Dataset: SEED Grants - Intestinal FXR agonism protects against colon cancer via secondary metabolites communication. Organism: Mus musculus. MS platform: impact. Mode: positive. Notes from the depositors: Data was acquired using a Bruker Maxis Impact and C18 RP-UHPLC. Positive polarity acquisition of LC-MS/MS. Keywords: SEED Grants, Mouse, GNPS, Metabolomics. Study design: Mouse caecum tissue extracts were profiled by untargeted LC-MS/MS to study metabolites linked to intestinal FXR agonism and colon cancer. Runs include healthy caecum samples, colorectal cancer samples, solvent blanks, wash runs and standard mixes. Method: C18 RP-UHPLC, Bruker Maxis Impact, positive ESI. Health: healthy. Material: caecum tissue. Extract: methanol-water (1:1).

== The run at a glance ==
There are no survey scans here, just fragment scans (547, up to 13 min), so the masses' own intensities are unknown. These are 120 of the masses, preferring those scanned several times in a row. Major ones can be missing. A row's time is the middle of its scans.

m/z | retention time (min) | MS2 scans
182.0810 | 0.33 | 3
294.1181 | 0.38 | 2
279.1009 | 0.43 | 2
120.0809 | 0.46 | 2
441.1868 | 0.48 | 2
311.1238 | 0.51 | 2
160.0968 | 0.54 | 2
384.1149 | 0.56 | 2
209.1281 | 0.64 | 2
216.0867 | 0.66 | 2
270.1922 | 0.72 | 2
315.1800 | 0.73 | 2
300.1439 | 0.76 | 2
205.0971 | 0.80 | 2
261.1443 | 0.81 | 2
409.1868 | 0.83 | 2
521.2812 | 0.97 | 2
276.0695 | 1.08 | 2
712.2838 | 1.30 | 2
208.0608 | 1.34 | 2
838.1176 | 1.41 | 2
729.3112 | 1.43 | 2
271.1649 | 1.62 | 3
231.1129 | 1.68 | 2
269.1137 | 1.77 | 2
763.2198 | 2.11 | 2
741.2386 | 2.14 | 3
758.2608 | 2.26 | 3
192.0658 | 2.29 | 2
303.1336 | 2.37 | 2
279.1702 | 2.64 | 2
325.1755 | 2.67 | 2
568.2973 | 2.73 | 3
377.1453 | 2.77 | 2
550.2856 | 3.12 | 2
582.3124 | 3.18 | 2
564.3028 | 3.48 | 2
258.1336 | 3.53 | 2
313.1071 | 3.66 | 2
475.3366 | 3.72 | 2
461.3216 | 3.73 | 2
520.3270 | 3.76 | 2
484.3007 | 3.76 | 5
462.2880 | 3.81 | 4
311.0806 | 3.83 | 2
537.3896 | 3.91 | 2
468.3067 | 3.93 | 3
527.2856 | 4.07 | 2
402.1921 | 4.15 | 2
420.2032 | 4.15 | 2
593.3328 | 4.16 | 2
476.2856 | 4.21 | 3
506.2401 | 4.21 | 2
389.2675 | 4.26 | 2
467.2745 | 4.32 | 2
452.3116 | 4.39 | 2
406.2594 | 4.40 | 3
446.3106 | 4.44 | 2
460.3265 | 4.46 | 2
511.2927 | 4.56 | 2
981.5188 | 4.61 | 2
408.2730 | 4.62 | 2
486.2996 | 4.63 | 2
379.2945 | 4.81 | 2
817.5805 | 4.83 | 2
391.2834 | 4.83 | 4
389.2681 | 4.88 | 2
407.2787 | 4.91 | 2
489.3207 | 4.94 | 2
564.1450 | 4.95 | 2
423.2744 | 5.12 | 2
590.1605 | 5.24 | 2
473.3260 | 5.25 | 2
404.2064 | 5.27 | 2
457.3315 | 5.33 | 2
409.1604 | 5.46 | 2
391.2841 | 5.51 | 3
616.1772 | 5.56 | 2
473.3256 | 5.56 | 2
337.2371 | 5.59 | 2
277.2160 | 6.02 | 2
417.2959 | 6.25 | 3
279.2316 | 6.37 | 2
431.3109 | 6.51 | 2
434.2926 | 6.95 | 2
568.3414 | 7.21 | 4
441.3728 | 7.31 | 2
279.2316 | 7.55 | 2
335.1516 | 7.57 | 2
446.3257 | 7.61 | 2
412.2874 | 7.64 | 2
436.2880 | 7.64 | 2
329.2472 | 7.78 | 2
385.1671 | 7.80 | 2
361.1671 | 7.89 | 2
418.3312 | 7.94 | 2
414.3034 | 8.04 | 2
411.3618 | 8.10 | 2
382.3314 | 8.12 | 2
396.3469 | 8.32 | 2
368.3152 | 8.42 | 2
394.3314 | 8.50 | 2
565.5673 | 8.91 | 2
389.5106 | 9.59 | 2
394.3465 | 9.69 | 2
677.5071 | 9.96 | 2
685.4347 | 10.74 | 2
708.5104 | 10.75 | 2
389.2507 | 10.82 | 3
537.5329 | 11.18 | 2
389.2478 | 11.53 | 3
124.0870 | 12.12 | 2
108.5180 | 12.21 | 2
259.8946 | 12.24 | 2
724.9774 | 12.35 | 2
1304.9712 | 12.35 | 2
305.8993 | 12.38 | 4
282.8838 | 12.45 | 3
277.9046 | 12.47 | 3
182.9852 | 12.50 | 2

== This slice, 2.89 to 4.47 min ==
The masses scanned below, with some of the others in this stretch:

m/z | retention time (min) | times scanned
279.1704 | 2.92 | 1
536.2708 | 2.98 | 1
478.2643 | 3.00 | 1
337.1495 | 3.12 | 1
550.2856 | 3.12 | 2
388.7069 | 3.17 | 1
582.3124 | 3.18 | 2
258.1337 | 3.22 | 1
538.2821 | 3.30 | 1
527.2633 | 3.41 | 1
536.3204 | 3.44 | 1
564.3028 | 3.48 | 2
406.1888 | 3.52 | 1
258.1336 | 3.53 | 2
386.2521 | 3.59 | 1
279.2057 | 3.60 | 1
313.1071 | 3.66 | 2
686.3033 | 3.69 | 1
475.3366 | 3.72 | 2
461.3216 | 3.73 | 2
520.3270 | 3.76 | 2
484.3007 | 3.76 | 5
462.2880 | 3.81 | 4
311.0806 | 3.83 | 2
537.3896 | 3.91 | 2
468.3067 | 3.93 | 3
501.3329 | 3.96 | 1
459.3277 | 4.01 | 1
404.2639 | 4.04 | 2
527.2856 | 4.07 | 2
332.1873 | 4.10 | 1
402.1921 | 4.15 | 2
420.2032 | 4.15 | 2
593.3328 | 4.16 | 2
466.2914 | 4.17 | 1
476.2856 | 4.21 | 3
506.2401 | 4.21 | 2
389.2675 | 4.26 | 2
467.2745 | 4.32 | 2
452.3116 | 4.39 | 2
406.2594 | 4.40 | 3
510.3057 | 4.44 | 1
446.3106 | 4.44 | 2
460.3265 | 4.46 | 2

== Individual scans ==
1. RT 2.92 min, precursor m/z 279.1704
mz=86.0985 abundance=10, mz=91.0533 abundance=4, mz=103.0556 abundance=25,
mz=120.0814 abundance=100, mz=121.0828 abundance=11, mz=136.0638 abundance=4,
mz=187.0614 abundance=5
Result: Tentatively Phenylalanylisoleucine, CCC(C)C(NC(=O)C(N)Cc1ccccc1)C(=O)O or a related isomer (C15H22N2O3, [M+H]+). Confidence 0.55. Likely class: Carboxylic acids and derivatives. A better scan would help confirm this.
Assigned peaks:
  120.0814: C8H10N+ (loss of C7H13NO3)
  91.0533: C7H7+ (loss of C8H16N2O3)

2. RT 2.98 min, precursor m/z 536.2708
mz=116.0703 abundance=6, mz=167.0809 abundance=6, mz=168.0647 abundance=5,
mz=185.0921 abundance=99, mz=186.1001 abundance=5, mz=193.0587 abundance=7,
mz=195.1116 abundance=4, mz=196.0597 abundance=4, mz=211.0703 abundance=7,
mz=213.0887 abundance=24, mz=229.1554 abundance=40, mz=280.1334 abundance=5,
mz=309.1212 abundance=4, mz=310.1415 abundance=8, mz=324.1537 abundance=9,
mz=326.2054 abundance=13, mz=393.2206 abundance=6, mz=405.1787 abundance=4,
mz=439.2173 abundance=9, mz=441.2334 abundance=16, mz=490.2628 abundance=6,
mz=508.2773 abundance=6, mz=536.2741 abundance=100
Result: Tentative composition C25H38N5O8+. A better scan would help confirm this. Confidence 0.78.
Assigned peaks:
  536.2741: C25H38N5O8+ precursor
  508.2773: C24H38N5O7+ (loss of CO)
  441.2334: C20H33N4O7+ (loss of C5H5NO)
  439.2173: C20H31N4O7+ (loss of C5H7NO)
  280.1334: C18H18NO2+
  229.1554: C11H21N2O3+
  213.0887: C12H11N3O+•
  196.0597: C9H10NO4+
  185.0921: C8H13N2O3+
  168.0647: C8H10NO3+
  167.0809: C8H11N2O2+
  116.0703: C5H10NO2+

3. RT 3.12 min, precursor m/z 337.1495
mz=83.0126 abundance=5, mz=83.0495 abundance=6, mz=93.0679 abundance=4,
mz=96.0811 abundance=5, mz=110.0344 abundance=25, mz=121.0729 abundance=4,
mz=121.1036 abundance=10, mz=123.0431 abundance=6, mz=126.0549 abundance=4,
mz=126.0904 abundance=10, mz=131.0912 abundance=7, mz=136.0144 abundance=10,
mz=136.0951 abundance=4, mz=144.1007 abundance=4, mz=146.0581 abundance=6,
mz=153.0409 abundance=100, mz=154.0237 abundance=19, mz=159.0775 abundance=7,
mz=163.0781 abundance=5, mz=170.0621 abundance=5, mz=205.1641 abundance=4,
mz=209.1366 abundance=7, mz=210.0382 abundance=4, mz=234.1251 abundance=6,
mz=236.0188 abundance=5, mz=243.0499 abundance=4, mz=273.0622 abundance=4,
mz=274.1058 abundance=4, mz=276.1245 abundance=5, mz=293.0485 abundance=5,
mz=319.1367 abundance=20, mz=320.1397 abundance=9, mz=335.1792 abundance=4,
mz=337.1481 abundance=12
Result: Small ions: 110.0344 C4H4N3O+, 83.0495 C5H7O+. Candidate ion formulas, none certain: C15H21N4O5+ 0.09.

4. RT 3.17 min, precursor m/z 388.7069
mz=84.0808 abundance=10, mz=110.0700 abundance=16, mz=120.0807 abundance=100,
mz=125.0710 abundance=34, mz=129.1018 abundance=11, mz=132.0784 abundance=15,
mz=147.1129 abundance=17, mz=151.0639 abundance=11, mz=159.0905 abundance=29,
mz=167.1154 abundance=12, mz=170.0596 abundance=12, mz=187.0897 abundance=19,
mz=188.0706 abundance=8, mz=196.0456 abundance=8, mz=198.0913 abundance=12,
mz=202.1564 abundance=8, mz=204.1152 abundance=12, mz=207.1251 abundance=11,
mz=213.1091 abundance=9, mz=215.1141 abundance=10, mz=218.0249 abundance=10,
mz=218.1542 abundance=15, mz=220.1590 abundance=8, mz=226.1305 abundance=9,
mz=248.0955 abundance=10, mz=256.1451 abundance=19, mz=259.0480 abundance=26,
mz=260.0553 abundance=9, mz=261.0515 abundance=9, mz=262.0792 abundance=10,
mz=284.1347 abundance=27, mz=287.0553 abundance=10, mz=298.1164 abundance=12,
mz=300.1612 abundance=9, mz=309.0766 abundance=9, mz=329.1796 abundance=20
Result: Small ions: 147.1129 C6H15N2O2+, 125.0710 C6H9N2O+, 120.0807 C8H10N+, 84.0808 C5H10N+.

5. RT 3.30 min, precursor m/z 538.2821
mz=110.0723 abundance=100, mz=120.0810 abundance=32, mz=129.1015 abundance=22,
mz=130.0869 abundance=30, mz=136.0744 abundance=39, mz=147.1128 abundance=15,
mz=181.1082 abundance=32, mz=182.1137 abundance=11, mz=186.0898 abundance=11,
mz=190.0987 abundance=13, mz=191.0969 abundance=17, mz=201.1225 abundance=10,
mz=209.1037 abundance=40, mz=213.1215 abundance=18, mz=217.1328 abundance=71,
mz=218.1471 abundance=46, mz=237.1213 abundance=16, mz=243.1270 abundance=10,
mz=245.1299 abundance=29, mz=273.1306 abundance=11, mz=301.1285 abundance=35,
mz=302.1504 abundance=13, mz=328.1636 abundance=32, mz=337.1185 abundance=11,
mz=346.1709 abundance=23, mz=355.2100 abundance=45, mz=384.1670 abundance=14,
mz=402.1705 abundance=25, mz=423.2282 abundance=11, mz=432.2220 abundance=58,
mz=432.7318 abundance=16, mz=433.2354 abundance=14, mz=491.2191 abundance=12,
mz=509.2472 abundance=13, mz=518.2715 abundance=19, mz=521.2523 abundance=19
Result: Small ions: 147.1128 C6H15N2O2+, 130.0869 C6H12NO2+, 120.0810 C8H10N+.

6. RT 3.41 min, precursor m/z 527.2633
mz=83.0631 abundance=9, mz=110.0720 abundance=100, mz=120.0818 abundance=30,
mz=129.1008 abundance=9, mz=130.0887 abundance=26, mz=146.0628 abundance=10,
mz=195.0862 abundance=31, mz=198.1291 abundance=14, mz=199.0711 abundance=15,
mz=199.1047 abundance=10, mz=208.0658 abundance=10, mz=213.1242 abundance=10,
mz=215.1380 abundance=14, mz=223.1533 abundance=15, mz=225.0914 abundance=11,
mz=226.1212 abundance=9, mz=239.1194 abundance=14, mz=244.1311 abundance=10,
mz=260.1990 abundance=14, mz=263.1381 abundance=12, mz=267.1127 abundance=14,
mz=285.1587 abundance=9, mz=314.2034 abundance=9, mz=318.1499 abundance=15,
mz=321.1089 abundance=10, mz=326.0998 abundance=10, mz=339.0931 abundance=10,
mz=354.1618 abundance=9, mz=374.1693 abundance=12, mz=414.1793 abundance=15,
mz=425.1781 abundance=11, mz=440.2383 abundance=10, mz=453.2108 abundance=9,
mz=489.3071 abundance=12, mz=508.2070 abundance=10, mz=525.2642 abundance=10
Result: Unassigned.

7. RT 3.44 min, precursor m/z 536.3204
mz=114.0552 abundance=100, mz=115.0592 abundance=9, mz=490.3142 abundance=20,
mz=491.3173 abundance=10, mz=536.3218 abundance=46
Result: Mass differences fit CH2O2 to 490.3142. Small ions: 114.0552 C5H8NO2+.

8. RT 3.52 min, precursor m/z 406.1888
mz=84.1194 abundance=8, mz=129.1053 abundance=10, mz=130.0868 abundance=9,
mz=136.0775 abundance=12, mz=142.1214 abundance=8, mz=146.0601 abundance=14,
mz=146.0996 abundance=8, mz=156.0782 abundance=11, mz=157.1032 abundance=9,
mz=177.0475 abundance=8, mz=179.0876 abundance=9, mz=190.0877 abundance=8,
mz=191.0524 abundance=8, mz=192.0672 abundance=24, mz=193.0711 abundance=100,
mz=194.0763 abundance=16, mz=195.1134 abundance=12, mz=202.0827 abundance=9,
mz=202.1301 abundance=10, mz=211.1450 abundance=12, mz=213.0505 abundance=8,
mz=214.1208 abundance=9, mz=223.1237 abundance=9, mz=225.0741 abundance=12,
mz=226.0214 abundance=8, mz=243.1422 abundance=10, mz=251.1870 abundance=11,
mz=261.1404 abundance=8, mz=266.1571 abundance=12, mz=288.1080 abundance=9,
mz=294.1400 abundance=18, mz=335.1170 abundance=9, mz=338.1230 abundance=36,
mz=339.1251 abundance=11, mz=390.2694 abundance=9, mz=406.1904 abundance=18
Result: Small ions: 130.0868 C6H12NO2+.

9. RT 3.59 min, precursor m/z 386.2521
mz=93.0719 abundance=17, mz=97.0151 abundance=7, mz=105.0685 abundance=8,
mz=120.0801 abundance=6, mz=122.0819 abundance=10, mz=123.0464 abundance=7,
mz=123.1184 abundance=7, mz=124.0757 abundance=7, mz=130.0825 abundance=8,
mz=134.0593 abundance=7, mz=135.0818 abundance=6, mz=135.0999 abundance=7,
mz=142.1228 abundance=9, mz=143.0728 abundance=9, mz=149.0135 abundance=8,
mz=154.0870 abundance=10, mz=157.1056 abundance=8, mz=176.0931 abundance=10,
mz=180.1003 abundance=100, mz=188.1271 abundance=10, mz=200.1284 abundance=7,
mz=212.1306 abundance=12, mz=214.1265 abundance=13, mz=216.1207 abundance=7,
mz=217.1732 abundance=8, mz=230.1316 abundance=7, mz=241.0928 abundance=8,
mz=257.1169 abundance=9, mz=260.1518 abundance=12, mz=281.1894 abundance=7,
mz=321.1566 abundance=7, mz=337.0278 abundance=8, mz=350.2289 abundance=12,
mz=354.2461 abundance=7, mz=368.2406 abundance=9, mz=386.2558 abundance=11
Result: Small ions: 142.1228 C8H16NO+, 124.0757 C7H10NO+.

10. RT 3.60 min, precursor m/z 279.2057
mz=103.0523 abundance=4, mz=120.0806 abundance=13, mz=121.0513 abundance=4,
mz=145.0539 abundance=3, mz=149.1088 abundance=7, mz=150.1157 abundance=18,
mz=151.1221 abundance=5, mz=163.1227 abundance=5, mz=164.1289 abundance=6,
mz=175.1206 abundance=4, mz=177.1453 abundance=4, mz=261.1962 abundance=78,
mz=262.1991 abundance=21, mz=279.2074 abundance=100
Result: Tentative composition C16H27N2O2+. Confidence 0.54.
Assigned peaks:
  279.2074: C16H27N2O2+ precursor
  261.1962: C16H25N2O+ (loss of H2O)
  163.1227: C10H15N2+ (loss of C6H12O2)
  151.1221: C9H15N2+ (loss of C7H12O2)
  150.1157: C9H14N2+•
  120.0806: C8H10N+ (loss of C8H17NO2)

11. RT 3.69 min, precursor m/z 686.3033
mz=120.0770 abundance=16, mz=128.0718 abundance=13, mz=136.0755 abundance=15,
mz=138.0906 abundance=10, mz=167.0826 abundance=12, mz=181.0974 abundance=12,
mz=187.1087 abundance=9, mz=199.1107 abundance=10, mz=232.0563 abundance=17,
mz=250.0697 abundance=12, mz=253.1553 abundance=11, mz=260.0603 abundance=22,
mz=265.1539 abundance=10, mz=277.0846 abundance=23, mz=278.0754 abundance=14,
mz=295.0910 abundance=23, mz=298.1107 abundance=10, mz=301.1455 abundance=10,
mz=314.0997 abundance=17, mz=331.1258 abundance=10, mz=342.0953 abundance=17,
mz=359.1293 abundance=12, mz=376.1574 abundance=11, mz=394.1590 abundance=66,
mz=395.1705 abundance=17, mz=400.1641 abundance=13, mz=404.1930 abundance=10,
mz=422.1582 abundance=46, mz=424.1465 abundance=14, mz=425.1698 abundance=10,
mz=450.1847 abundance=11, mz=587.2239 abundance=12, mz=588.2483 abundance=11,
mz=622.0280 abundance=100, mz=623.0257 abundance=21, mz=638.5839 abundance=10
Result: Small ions: 136.0755 C8H10NO+.

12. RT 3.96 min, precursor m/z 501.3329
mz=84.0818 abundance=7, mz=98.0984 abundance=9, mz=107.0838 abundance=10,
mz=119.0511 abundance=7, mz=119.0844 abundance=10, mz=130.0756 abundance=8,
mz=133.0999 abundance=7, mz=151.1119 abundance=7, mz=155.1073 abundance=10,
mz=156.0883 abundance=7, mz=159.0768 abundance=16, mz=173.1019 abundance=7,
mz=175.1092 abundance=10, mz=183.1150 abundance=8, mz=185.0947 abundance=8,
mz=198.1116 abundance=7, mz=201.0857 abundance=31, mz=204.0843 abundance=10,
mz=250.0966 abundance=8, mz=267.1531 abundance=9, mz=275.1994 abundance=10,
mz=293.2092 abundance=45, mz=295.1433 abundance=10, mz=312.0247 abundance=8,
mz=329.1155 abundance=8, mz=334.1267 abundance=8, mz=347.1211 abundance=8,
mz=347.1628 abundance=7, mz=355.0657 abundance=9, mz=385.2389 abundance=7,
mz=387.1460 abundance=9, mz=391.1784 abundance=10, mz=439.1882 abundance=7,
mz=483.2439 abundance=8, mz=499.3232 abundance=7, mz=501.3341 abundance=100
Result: Small ions: 159.0768 C6H11N2O3+, 151.1119 C10H15O+.

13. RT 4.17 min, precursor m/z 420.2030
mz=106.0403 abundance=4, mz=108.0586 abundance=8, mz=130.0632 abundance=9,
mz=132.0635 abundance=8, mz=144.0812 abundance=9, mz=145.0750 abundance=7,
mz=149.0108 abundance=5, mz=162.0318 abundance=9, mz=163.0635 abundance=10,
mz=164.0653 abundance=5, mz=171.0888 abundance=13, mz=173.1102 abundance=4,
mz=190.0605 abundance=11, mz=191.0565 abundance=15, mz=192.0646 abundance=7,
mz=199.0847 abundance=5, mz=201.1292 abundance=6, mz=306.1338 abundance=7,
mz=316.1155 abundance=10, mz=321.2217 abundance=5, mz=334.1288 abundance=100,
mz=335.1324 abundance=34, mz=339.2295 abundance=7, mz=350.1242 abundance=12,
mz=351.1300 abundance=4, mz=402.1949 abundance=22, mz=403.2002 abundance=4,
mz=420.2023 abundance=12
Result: Likely formula C23H25N5O3 ([M+H]+, ion C23H26N5O3+). Confidence 0.81. Likely class: Indoles and derivatives.
Possible structures for C23H25N5O3 [M+H]+ (probability):
  C=CC(C)(C)C12CC3(O)C(=O)NC(=Cc4c[nH]cn4)C(=O)N3C1(C)Nc1ccccc12 (in silico): 8%
  C=CC(C)(C)C12CC3(O)C(=O)NC(=Cc4c[nH]cn4)C(=O)N3C1N(C)c1ccccc12 (in silico): 5%
  other: 87%
Assigned peaks:
  420.2023: C23H26N5O3+ precursor
  350.1242: C18H16N5O3+ (loss of C5H10)
  334.1288: C18H16N5O2+ (loss of C5H10O)
  306.1338: C17H16N5O+ (loss of C6H10O2)
  191.0565: C8H7N4O2+
  190.0605: C9H8N3O2+
  163.0635: C9H9NO2+•
  144.0812: C10H10N+
  106.0403: C5H4N3+

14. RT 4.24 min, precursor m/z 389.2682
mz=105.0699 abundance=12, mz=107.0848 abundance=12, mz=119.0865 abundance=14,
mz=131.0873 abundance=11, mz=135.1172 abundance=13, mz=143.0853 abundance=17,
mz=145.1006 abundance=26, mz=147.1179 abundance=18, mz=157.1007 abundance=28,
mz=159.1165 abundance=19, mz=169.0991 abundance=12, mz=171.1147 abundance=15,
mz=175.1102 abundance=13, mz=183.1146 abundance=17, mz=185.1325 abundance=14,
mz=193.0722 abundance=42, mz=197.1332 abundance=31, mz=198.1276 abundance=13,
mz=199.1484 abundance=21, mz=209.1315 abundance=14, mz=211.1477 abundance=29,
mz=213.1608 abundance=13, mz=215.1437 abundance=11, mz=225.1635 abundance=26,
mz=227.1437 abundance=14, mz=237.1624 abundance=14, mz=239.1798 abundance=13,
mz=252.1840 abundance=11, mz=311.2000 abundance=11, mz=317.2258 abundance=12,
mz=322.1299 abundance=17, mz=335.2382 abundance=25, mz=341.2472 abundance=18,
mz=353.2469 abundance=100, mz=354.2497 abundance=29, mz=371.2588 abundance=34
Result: Likely formula C24H36O4 ([M+H]+, ion C24H37O4+). Confidence 0.94. Likely class: Steroids and steroid derivatives.
Assigned peaks:
  371.2588: C24H35O3+ (loss of H2O)
  353.2469: C24H33O2+ (loss of 2 H2O)
  341.2472: C23H33O2+ (loss of CH4O2)
  335.2382: C24H31O+ (loss of 3 H2O)
  317.2258: C24H29+
  311.2000: C21H27O2+
  239.1798: C18H23+ (loss of C6H14O4)
  227.1437: C16H19O+ (loss of C8H18O3)
  225.1635: C17H21+ (loss of C7H16O4)
  215.1437: C15H19O+ (loss of C9H18O3)
  211.1477: C16H19+ (loss of C8H18O4)
  209.1315: C16H17+
  199.1484: C15H19+ (loss of C9H18O4)
  197.1332: C15H17+ (loss of C9H20O4)
  185.1325: C14H17+
  159.1165: C12H15+
  157.1007: C12H13+
  145.1006: C11H13+
  143.0853: C11H11+
  135.1172: C10H15+
  119.0865: C9H11+
  107.0848: C8H11+
  105.0699: C8H9+

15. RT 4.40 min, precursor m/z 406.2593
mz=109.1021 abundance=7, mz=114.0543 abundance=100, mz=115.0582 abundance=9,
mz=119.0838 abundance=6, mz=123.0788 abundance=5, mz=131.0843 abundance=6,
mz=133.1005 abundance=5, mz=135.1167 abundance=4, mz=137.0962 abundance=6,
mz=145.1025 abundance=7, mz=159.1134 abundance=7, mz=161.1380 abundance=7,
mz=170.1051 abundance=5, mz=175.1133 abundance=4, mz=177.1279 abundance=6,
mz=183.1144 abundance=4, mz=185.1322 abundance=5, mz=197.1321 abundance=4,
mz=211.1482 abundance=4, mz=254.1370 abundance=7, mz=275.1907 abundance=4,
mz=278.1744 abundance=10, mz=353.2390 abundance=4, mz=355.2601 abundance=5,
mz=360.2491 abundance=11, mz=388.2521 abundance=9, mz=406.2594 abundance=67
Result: Tentative composition C23H36NO5+. Confidence 0.75.
Assigned peaks:
  406.2594: C23H36NO5+ precursor
  278.1744: C16H24NO3+ (loss of C7H12O2)
  211.1482: C16H19+ (loss of C7H17NO5)
  197.1321: C15H17+
  185.1322: C14H17+
  177.1279: C12H17O+
  137.0962: C9H13O+
  135.1167: C10H15+
  133.1005: C10H13+
  114.0543: C5H8NO2+
  109.1021: C8H13+

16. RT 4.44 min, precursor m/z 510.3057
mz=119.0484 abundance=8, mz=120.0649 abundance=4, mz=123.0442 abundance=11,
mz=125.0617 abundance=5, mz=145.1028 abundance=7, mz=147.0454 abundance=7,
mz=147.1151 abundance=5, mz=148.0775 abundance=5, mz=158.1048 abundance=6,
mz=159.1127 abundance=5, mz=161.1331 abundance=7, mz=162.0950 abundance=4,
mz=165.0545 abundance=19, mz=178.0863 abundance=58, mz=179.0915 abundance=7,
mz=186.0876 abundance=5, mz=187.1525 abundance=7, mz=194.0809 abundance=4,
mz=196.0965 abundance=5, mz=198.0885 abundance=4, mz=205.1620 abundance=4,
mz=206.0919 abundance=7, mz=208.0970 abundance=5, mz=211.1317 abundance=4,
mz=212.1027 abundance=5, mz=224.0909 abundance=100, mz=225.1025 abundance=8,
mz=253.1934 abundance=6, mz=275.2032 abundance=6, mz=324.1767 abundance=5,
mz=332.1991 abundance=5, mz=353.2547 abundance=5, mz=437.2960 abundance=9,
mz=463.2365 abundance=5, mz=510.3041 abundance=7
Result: Small ions: 161.1331 C12H17+, 123.0442 C7H7O2+.

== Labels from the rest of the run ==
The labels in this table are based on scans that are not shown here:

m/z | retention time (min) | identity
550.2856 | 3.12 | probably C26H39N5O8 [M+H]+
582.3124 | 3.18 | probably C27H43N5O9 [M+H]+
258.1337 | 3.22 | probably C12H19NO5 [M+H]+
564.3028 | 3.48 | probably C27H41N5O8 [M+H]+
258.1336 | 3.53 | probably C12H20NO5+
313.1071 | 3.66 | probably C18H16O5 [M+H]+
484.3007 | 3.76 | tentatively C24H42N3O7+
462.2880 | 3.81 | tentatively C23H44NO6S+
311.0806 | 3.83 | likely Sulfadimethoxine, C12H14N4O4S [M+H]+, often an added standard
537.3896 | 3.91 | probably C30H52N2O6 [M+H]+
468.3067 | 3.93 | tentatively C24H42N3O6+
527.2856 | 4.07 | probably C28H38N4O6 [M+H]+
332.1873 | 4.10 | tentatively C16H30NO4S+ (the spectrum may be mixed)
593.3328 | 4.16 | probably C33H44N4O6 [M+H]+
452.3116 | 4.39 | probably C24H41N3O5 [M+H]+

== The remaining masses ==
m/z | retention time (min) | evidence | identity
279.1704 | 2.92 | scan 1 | tentatively Phenylalanylisoleucine or an isomer, C15H22N2O3 [M+H]+
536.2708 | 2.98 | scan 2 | tentatively C25H38N5O8+
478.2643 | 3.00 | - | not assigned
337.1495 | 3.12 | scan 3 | not assigned
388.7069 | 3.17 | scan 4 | not assigned
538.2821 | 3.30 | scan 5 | not assigned
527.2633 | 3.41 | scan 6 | not assigned
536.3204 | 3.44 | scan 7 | not assigned
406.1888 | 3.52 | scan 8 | not assigned
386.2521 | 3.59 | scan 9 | not assigned
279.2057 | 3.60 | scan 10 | tentatively C16H27N2O2+
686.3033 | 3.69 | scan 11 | not assigned
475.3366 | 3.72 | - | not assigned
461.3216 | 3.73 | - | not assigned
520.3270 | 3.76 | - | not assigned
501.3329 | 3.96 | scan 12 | not assigned
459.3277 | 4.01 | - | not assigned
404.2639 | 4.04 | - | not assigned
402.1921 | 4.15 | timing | probably [M+H-H2O]+ of the molecule that gives 420.2032 (C23H25N5O3)
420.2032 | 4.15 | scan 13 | probably C23H25N5O3 [M+H]+
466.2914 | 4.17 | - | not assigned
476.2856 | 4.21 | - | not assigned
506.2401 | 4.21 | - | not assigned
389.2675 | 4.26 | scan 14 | probably C24H36O4 [M+H]+
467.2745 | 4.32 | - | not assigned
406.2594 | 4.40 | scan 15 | tentatively C23H36NO5+
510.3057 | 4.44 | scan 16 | not assigned
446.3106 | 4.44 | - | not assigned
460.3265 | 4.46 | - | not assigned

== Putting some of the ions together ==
- At 4.15 min, 2 masses probably come from one molecule, C23H25N5O3: 420.2032 [M+H]+ and 402.1921 [M+H-H2O]+.